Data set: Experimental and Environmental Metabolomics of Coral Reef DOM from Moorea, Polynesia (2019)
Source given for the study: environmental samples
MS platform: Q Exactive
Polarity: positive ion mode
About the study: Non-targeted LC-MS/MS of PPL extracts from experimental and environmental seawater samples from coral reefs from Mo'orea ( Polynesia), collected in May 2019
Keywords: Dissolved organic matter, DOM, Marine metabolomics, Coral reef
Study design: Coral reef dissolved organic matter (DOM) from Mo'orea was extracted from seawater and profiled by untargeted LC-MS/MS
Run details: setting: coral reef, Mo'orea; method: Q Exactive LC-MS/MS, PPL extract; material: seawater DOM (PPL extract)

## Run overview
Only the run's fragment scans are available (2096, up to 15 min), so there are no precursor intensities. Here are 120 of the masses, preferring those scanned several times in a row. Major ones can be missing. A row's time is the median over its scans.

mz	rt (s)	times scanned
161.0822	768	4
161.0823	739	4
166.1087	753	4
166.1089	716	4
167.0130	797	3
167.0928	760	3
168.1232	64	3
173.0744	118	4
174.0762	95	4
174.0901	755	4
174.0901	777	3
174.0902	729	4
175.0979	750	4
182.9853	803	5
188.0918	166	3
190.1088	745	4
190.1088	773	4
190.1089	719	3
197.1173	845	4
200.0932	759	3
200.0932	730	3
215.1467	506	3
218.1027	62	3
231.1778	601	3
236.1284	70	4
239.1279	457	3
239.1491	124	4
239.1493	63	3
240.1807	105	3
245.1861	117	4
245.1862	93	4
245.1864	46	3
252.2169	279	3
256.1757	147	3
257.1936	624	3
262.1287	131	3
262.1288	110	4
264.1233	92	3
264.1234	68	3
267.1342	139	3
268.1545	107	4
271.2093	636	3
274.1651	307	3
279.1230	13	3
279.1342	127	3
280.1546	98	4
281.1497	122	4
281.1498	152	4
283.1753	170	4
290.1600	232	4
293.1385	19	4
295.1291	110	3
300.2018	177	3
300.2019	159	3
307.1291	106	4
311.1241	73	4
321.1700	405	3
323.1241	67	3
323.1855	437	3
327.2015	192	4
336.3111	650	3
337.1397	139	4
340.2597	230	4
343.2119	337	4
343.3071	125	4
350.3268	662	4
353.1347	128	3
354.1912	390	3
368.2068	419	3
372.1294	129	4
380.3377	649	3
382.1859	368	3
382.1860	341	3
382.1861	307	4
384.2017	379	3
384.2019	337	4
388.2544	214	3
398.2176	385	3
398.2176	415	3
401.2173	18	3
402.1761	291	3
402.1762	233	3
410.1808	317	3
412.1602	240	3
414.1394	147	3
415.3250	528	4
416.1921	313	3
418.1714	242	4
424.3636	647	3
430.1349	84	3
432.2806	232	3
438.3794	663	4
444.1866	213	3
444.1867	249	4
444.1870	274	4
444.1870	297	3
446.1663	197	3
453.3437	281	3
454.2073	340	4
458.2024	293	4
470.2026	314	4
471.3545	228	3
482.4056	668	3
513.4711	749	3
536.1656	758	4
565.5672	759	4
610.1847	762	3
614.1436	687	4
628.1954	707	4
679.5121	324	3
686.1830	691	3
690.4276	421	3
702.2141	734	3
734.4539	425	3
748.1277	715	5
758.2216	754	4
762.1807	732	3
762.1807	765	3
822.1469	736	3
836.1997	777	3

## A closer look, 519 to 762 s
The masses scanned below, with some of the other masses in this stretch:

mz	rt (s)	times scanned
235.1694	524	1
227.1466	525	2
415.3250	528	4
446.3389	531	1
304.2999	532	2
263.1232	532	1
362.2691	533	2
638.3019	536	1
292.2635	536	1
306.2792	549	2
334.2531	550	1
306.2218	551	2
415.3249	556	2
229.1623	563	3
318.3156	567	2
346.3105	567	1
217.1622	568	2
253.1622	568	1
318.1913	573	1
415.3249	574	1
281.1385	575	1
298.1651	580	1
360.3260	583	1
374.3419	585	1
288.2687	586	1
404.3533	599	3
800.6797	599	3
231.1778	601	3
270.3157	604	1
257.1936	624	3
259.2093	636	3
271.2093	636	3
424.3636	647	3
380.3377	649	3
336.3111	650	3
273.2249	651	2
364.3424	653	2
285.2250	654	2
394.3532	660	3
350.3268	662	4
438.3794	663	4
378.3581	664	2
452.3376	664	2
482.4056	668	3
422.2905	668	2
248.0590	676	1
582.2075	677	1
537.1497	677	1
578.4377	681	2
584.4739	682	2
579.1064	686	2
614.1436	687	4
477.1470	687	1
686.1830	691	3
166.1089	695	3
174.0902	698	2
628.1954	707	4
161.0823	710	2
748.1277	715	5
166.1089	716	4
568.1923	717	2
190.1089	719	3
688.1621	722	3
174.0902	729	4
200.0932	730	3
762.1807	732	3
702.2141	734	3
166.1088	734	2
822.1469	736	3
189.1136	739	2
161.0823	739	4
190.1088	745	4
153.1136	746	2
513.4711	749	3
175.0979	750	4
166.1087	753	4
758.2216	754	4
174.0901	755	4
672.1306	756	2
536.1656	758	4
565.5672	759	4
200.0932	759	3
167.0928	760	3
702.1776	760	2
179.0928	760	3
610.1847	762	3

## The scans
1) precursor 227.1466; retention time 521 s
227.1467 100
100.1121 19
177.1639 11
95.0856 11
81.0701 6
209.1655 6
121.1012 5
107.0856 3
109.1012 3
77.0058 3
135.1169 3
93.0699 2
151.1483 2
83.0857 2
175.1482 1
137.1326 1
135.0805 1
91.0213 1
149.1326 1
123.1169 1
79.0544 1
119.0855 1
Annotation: Likely formula C13H22OS ([M+H]+, ion C13H23OS+). This scan alone may not settle the call.
Fragment ions:
77.0058: C2H5OS+ loss of C11H18
79.0544: C6H7+ loss of C7H16OS
81.0701: C6H9+ loss of C7H14OS
83.0857: C6H11+ loss of C7H12OS
91.0213: C3H7OS+ loss of C10H16
93.0699: C7H9+ loss of C6H14OS
95.0856: C7H11+ loss of C6H12OS
107.0856: C8H11+ loss of C5H12OS
109.1012: C8H13+ loss of C5H10OS
121.1012: C9H13+ loss of C4H10OS
123.1169: C9H15+ loss of C4H8OS
135.0805: C9H11O+
135.1169: C10H15+ loss of C3H8OS
137.1326: C10H17+ loss of C3H6OS
149.1326: C11H17+ loss of C2H6OS
151.1483: C11H19+ loss of C2H4OS
175.1482: C13H19+
177.1639: C13H21+ loss of H2OS
227.1467: C13H23OS+ (precursor)

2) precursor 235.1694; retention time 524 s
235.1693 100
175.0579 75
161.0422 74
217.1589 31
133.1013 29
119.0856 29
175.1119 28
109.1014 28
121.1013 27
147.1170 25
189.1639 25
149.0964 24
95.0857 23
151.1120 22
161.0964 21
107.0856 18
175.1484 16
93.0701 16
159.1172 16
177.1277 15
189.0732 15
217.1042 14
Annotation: The ion is C15H23O2+.
Fragment ions:
93.0701: C7H9+ loss of C8H14O2
95.0857: C7H11+ loss of C8H12O2
107.0856: C8H11+ loss of C7H12O2
109.1014: C8H13+ loss of C7H10O2
119.0856: C9H11+ loss of C6H12O2
121.1013: C9H13+ loss of C6H10O2
133.1013: C10H13+ loss of C5H10O2
147.1170: C11H15+ loss of C4H8O2
149.0964: C10H13O+ loss of C5H10O
151.1120: C10H15O+ loss of C5H8O
159.1172: C12H15+ loss of C3H8O2
161.0964: C11H13O+ loss of C4H10O
175.1119: C12H15O+ loss of C3H8O
175.1484: C13H19+ loss of C2H4O2
177.1277: C12H17O+ loss of C3H6O
189.1639: C14H21+ loss of CH2O2
217.1589: C15H21O+ loss of H2O
235.1693: C15H23O2+ (precursor)

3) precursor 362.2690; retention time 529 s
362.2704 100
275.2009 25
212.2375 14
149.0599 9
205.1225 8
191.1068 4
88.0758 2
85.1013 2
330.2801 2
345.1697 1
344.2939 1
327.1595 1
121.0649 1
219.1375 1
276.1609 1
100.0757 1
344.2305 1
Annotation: Likely formula C22H35NO3 ([M+H]+, ion C22H36NO3+).
Fragment ions:
85.1013: C6H13+
88.0758: C4H10NO+
149.0599: C9H9O2+
191.1068: C12H15O2+ loss of C10H21NO
205.1225: C13H17O2+ loss of C9H19NO
212.2375: C14H30N+ loss of C8H6O3
275.2009: C18H27O2+ loss of C4H9NO
362.2704: C22H36NO3+ (precursor)

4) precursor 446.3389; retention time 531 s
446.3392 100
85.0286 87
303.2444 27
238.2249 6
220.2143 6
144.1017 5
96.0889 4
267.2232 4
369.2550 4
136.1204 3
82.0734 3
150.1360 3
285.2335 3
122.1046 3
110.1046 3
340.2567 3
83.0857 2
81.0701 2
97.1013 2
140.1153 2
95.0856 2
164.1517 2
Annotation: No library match. Candidate ion formulas, none certain: C26H44N3O3+, score 0.29. Fragments with one fitting formula: 85.0286 C4H5O2+.

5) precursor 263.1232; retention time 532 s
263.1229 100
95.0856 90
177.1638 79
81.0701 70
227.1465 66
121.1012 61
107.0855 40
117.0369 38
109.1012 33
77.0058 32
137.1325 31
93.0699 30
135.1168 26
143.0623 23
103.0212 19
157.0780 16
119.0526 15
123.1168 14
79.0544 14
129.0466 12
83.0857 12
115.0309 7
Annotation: Ion formula probably C13H24ClOS+.
Fragment ions:
77.0058: C2H5OS+ loss of C11H19Cl
79.0544: C6H7+
81.0701: C6H9+ loss of C7H15ClOS
83.0857: C6H11+ loss of C7H13ClOS
93.0699: C7H9+
95.0856: C7H11+ loss of C6H13ClOS
103.0212: C4H7OS+ loss of C9H17Cl
107.0855: C8H11+
109.1012: C8H13+ loss of C5H11ClOS
115.0309: C6H8Cl+ loss of C7H16OS
117.0369: C5H9OS+ loss of C8H15Cl
119.0526: C5H11OS+ loss of C8H13Cl
121.1012: C9H13+
123.1168: C9H15+ loss of C4H9ClOS
129.0466: C7H10Cl+ loss of C6H14OS
135.1168: C10H15+
137.1325: C10H17+ loss of C3H7ClOS
143.0623: C8H12Cl+ loss of C5H12OS
157.0780: C9H14Cl+ loss of C4H10OS
177.1638: C13H21+
227.1465: C13H23OS+ loss of HCl
263.1229: C13H24ClOS+ (precursor)

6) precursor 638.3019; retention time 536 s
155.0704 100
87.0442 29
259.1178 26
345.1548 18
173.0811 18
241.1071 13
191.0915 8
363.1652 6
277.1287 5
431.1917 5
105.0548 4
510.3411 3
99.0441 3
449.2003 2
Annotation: Likely CC(O)CC(=O)OC(C)CC(=O)OC(C)CC(=O)OC(C)CC(=O)OC(C)CC(=O)OC(C)CC(=O)OC(C)CC(=O)O (C28H44O15, [M+NH4]+). Class: Carboxylic acids and derivatives.
Fragment ions:
87.0442: C4H7O2+
155.0704: C8H11O3+
173.0811: C8H13O4+
191.0915: C8H15O5+
241.1071: C12H17O5+
259.1178: C12H19O6+
277.1287: C12H21O7+
345.1548: C16H25O8+
363.1652: C16H27O9+
431.1917: C20H31O10+
Chance of each structure for C28H44O15 [M+NH4]+:
CC(O)CC(=O)OC(C)CC(=O)OC(C)CC(=O)OC(C)CC(=O)OC(C)CC(=O)OC(C)CC(=O)OC(C)CC(=O)O (75%)
other (25%)

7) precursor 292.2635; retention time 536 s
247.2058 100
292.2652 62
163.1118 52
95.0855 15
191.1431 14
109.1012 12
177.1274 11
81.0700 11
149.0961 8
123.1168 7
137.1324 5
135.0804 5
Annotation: The ion is C19H34NO+. Class: Benzene and substituted derivatives.
Fragment ions:
81.0700: C6H9+
95.0855: C7H11+ loss of C12H23NO
109.1012: C8H13+ loss of C11H21NO
123.1168: C9H15+ loss of C10H19NO
135.0804: C9H11O+ loss of C10H23N
137.1324: C10H17+ loss of C9H17NO
149.0961: C10H13O+ loss of C9H21N
163.1118: C11H15O+ loss of C8H19N
177.1274: C12H17O+ loss of C7H17N
191.1431: C13H19O+ loss of C6H15N
247.2058: C17H27O+ loss of C2H7N
292.2652: C19H34NO+ (precursor)

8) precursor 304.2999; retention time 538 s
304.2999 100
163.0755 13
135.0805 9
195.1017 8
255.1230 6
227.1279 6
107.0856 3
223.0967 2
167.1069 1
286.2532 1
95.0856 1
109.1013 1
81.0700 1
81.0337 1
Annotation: Ion formula probably C21H38N+. This scan alone may not settle the call.

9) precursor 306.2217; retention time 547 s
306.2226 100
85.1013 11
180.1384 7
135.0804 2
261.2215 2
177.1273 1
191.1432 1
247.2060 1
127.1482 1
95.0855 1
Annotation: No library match. Formula: undetermined. Fragments with one fitting formula: 127.1482 C9H19+, 85.1013 C6H13+.

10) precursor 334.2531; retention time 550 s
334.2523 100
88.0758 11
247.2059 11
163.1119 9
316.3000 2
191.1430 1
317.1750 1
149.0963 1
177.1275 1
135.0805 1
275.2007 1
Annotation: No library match. Formula: undetermined. Fragments with one fitting formula: 88.0758 C4H10NO+.

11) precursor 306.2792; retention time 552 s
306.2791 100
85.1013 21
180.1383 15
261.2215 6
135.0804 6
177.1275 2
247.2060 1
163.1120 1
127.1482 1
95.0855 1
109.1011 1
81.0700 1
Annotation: Likely formula C20H35NO ([M+H]+, ion C20H36NO+). Class: Benzene and substituted derivatives.
Fragment ions:
81.0700: C6H9+
85.1013: C6H13+
95.0855: C7H11+
109.1011: C8H13+ loss of C12H23NO
127.1482: C9H19+ loss of C11H17NO
135.0804: C9H11O+ loss of C11H25N
163.1120: C11H15O+ loss of C9H21N
177.1275: C12H17O+ loss of C8H19N
180.1383: C11H18NO+ loss of C9H18
247.2060: C17H27O+ loss of C3H9N
261.2215: C18H29O+ loss of C2H7N
306.2791: C20H36NO+ (precursor)

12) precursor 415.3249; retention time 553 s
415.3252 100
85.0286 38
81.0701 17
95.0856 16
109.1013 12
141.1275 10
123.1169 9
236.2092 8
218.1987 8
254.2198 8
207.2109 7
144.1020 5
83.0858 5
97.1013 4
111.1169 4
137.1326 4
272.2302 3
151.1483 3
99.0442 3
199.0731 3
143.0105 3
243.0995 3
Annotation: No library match. Formula: undetermined. Fragments with one fitting formula: 151.1483 C11H19+, 144.1020 C7H14NO2+, 141.1275 C9H17O+, 137.1326 C10H17+, 123.1169 C9H15+, 111.1169 C8H15+, 109.1013 C8H13+, 99.0442 C5H7O2+, 97.1013 C7H13+, 95.0856 C7H11+, 85.0286 C4H5O2+, 83.0858 C6H11+, 81.0701 C6H9+.

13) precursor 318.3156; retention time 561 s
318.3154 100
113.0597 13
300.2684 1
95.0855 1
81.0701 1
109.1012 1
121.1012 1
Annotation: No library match. Formula: undetermined. Fragments with one fitting formula: 113.0597 C6H9O2+, 109.1012 C8H13+, 95.0855 C7H11+, 81.0701 C6H9+.

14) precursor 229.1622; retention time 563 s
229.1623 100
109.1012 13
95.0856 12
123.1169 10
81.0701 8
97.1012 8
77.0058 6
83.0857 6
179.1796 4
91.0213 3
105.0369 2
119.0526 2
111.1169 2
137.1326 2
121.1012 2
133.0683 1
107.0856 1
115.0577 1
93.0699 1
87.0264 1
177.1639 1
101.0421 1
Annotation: Likely formula C13H24OS ([M+H]+, ion C13H25OS+).
Fragment ions:
77.0058: C2H5OS+ loss of C11H20
81.0701: C6H9+ loss of C7H16OS
83.0857: C6H11+ loss of C7H14OS
87.0264: C4H7S+ loss of C9H18O
91.0213: C3H7OS+ loss of C10H18
93.0699: C7H9+
95.0856: C7H11+ loss of C6H14OS
97.1012: C7H13+ loss of C6H12OS
101.0421: C5H9S+ loss of C8H16O
105.0369: C4H9OS+ loss of C9H16
107.0856: C8H11+
109.1012: C8H13+ loss of C5H12OS
111.1169: C8H15+ loss of C5H10OS
115.0577: C6H11S+ loss of C7H14O
119.0526: C5H11OS+ loss of C8H14
121.1012: C9H13+
123.1169: C9H15+ loss of C4H10OS
133.0683: C6H13OS+ loss of C7H12
137.1326: C10H17+ loss of C3H8OS
177.1639: C13H21+
179.1796: C13H23+ loss of H2OS
229.1623: C13H25OS+ (precursor)

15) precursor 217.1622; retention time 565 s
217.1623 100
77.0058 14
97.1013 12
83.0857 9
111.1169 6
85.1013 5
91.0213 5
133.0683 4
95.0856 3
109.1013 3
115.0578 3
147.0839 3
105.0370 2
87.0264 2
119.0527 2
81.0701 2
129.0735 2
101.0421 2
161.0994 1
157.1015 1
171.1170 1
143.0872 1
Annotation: Likely formula C12H24OS ([M+H]+, ion C12H25OS+).
Fragment ions:
77.0058: C2H5OS+ loss of C10H20
81.0701: C6H9+
83.0857: C6H11+ loss of C6H14OS
85.1013: C6H13+ loss of C6H12OS
87.0264: C4H7S+ loss of C8H18O
91.0213: C3H7OS+ loss of C9H18
95.0856: C7H11+
97.1013: C7H13+ loss of C5H12OS
101.0421: C5H9S+ loss of C7H16O
105.0370: C4H9OS+ loss of C8H16
109.1013: C8H13+
111.1169: C8H15+ loss of C4H10OS
115.0578: C6H11S+ loss of C6H14O
119.0527: C5H11OS+ loss of C7H14
129.0735: C7H13S+ loss of C5H12O
133.0683: C6H13OS+ loss of C6H12
147.0839: C7H15OS+ loss of C5H10
161.0994: C8H17OS+ loss of C4H8
217.1623: C12H25OS+ (precursor)

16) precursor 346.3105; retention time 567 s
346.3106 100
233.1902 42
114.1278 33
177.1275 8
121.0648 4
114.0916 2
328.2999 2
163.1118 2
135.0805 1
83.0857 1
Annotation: Likely formula C23H39NO ([M+H]+, ion C23H40NO+).
Fragment ions:
114.0916: C6H12NO+
114.1278: C7H16N+
121.0648: C8H9O+
177.1275: C12H17O+ loss of C11H23N
233.1902: C16H25O+ loss of C7H15N
328.2999: C23H38N+ loss of H2O
346.3106: C23H40NO+ (precursor)

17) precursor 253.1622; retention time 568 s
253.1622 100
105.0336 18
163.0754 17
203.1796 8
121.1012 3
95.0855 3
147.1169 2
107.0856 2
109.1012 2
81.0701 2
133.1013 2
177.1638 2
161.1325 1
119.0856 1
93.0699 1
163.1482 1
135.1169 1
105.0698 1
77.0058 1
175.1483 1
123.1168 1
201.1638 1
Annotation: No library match. Formula: undetermined. Fragments with one fitting formula: 163.1482 C12H19+, 161.1325 C12H17+, 147.1169 C11H15+, 135.1169 C10H15+, 133.1013 C10H13+, 121.1012 C9H13+, 119.0856 C9H11+, 109.1012 C8H13+, 107.0856 C8H11+, 95.0855 C7H11+, 93.0699 C7H9+, 81.0701 C6H9+.

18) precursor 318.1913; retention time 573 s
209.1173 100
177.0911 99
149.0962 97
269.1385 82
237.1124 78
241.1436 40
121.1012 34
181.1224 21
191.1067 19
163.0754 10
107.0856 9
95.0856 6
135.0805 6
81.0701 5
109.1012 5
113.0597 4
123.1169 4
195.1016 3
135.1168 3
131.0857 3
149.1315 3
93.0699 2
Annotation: Likely formula C15H24O6 ([M+NH4]+, ion C15H28NO6+).
Fragment ions:
81.0701: C6H9+
95.0856: C7H11+
107.0856: C8H11+
109.1012: C8H13+
113.0597: C6H9O2+
121.1012: C9H13+ loss of C6H15NO6
135.0805: C9H11O+
149.0962: C10H13O+
163.0754: C10H11O2+
181.1224: C11H17O2+ loss of C4H11NO4
191.1067: C12H15O2+
209.1173: C12H17O3+
237.1124: C13H17O4+
241.1436: C13H21O4+ loss of C2H7NO2
269.1385: C14H21O5+

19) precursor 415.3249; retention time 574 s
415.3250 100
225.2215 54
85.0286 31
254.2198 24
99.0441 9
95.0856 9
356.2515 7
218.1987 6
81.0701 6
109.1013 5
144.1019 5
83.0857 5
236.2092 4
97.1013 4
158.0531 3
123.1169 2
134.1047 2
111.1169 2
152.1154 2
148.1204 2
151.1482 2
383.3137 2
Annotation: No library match. Formula: undetermined. Neutral losses: C3H9N to 356.2515. Fragments with one fitting formula: 144.1019 C7H14NO2+, 109.1013 C8H13+, 99.0441 C5H7O2+, 97.1013 C7H13+, 95.0856 C7H11+, 85.0286 C4H5O2+, 83.0857 C6H11+, 81.0701 C6H9+.

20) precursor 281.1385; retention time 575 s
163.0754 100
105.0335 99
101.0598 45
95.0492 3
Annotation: Likely formula C15H20O5 ([M+H]+, ion C15H21O5+). Class: Benzene and substituted derivatives.
Fragment ions:
101.0598: C5H9O2+ loss of C10H12O3
105.0335: C7H5O+ loss of C8H16O4
163.0754: C10H11O2+ loss of C5H10O3

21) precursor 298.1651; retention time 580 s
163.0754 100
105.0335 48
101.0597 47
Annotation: Likely formula C15H20O5 ([M+NH4]+, ion C15H24NO5+). Class: Benzene and substituted derivatives.
Fragment ions:
101.0597: C5H9O2+ loss of C10H15NO3
105.0335: C7H5O+ loss of C8H19NO4
163.0754: C10H11O2+ loss of C5H13NO3

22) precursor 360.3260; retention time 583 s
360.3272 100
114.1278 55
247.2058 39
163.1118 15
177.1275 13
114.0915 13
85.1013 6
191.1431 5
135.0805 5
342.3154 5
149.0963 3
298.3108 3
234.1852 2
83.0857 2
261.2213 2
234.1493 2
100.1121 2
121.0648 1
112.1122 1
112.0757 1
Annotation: Likely formula C24H41NO ([M+H]+, ion C24H42NO+).
Fragment ions:
83.0857: C6H11+
85.1013: C6H13+
114.0915: C6H12NO+
114.1278: C7H16N+
135.0805: C9H11O+
149.0963: C10H13O+
163.1118: C11H15O+ loss of C13H27N
177.1275: C12H17O+ loss of C12H25N
191.1431: C13H19O+ loss of C11H23N
234.1852: C15H24NO+ loss of C9H18
247.2058: C17H27O+ loss of C7H15N
342.3154: C24H40N+ loss of H2O
360.3272: C24H42NO+ (precursor)

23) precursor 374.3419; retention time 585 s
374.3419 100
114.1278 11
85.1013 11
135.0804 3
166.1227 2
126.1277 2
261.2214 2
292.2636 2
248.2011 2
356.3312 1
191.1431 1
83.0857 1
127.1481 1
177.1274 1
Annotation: Likely formula C25H43NO ([M+H]+, ion C25H44NO+). Class: Benzene and substituted derivatives.
Fragment ions:
83.0857: C6H11+
85.1013: C6H13+
114.1278: C7H16N+
126.1277: C8H16N+
127.1481: C9H19+
135.0804: C9H11O+
166.1227: C10H16NO+
177.1274: C12H17O+ loss of C13H27N
191.1431: C13H19O+ loss of C12H25N
248.2011: C16H26NO+ loss of C9H18
261.2214: C18H29O+ loss of C7H15N
292.2636: C19H34NO+ loss of C6H10
356.3312: C25H42N+ loss of H2O
374.3419: C25H44NO+ (precursor)

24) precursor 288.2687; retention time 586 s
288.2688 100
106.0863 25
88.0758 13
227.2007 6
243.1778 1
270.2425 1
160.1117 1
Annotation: Ion formula probably C20H34N+. This ion alone may not settle the call.

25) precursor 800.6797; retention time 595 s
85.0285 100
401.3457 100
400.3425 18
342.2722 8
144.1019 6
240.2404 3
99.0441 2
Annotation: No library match. Formula: undetermined. Fragments with one fitting formula: 144.1019 C7H14NO2+, 85.0285 C4H5O2+.

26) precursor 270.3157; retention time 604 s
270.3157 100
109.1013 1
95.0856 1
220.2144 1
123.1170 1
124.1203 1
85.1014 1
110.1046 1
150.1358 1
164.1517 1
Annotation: The ion is C18H40N+. This scan alone may not settle the call.

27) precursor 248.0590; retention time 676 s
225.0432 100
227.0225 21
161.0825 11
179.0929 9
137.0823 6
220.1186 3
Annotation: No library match. Formula: undetermined. Fragments with one fitting formula: 161.0825 C8H9N4+.

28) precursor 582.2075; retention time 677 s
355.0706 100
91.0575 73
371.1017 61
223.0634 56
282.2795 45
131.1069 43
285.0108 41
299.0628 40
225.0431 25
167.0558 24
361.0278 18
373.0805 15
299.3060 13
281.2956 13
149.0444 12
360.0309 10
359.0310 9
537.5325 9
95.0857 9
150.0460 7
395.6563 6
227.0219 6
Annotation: Likely siloxane background ion.

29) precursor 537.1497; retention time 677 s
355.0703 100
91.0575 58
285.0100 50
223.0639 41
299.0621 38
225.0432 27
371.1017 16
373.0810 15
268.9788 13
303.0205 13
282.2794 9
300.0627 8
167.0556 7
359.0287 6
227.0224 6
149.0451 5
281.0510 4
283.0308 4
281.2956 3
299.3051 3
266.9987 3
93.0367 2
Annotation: Likely siloxane background ion.

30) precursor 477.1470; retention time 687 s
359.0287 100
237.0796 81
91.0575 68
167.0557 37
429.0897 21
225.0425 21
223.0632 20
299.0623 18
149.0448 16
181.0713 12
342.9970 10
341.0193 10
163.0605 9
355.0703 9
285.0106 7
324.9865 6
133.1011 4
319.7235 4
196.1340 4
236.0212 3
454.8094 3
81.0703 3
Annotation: Likely siloxane background ion.

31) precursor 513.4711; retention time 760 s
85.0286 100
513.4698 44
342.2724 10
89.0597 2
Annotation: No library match. Candidate ion formulas, none certain: C32H65O2S+, score 0.08. Fragments with one fitting formula: 85.0286 C4H5O2+.

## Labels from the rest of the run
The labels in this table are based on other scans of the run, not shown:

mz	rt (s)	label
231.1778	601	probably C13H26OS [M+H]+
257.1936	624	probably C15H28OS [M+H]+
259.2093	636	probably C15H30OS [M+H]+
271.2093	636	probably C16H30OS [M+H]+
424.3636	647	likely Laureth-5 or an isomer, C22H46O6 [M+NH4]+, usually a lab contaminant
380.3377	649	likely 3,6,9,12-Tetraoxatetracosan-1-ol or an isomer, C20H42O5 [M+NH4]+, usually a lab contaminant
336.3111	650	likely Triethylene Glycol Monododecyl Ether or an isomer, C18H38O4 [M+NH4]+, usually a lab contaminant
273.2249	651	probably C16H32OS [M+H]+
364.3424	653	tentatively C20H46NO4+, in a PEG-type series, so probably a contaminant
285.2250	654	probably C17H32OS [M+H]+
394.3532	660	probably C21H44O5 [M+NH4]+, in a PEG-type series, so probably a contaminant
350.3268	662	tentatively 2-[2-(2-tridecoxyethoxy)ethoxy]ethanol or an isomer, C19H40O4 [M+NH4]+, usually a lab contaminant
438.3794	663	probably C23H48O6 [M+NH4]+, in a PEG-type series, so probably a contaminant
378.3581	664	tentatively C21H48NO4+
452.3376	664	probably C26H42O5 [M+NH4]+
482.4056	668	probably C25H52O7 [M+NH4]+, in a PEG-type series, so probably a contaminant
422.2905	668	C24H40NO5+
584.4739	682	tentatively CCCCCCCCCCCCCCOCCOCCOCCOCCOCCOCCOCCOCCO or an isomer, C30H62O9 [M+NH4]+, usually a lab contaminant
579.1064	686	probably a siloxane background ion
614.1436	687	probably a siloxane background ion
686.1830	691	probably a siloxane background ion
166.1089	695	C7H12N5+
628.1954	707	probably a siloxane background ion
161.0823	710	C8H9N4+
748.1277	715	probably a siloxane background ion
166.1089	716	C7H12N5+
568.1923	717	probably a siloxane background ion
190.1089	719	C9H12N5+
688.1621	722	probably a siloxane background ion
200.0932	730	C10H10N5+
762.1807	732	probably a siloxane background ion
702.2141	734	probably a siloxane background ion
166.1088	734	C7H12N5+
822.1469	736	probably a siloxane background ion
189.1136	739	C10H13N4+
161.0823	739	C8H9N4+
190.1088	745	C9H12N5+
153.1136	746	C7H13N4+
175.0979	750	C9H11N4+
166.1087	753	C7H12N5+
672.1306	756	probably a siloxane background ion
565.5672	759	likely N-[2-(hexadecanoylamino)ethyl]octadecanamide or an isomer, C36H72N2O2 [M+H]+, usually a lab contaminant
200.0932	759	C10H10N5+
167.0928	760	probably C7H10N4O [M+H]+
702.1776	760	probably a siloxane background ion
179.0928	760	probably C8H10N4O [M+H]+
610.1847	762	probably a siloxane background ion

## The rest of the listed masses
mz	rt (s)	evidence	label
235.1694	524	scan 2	C15H23O2+
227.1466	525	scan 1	probably C13H22OS [M+H]+
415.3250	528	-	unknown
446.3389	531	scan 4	unknown
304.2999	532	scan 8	tentatively C21H38N+
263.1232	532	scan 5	tentatively C13H24ClOS+
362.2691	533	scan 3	probably C22H35NO3 [M+H]+
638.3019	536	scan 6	likely CC(O)CC(=O)OC(C)CC(=O)OC(C)CC(=O)OC(C)CC(=O)OC(C)CC(=O)OC(C)CC(=O)OC(C)CC(=O)O, C28H44O15 [M+NH4]+, usually a lab contaminant
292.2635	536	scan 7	C19H34NO+
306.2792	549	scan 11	probably C20H35NO [M+H]+
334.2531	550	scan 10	unknown
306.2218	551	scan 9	unknown
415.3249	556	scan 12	unknown
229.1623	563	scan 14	probably C13H24OS [M+H]+
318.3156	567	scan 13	unknown
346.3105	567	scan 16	probably C23H39NO [M+H]+
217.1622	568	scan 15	probably C12H24OS [M+H]+
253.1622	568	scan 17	unknown
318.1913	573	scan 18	probably C15H24O6 [M+NH4]+
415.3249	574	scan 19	unknown
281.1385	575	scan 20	probably C15H20O5 [M+H]+
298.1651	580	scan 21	probably C15H20O5 [M+NH4]+
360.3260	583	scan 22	probably C24H41NO [M+H]+
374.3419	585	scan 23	probably C25H43NO [M+H]+
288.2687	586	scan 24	tentatively C20H34N+
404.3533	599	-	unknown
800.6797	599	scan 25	unknown
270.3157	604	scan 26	probably C18H40N+
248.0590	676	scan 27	unknown
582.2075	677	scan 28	probably a siloxane background ion
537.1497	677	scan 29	probably a siloxane background ion
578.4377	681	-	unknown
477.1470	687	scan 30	probably a siloxane background ion
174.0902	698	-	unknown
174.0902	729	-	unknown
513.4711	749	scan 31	unknown
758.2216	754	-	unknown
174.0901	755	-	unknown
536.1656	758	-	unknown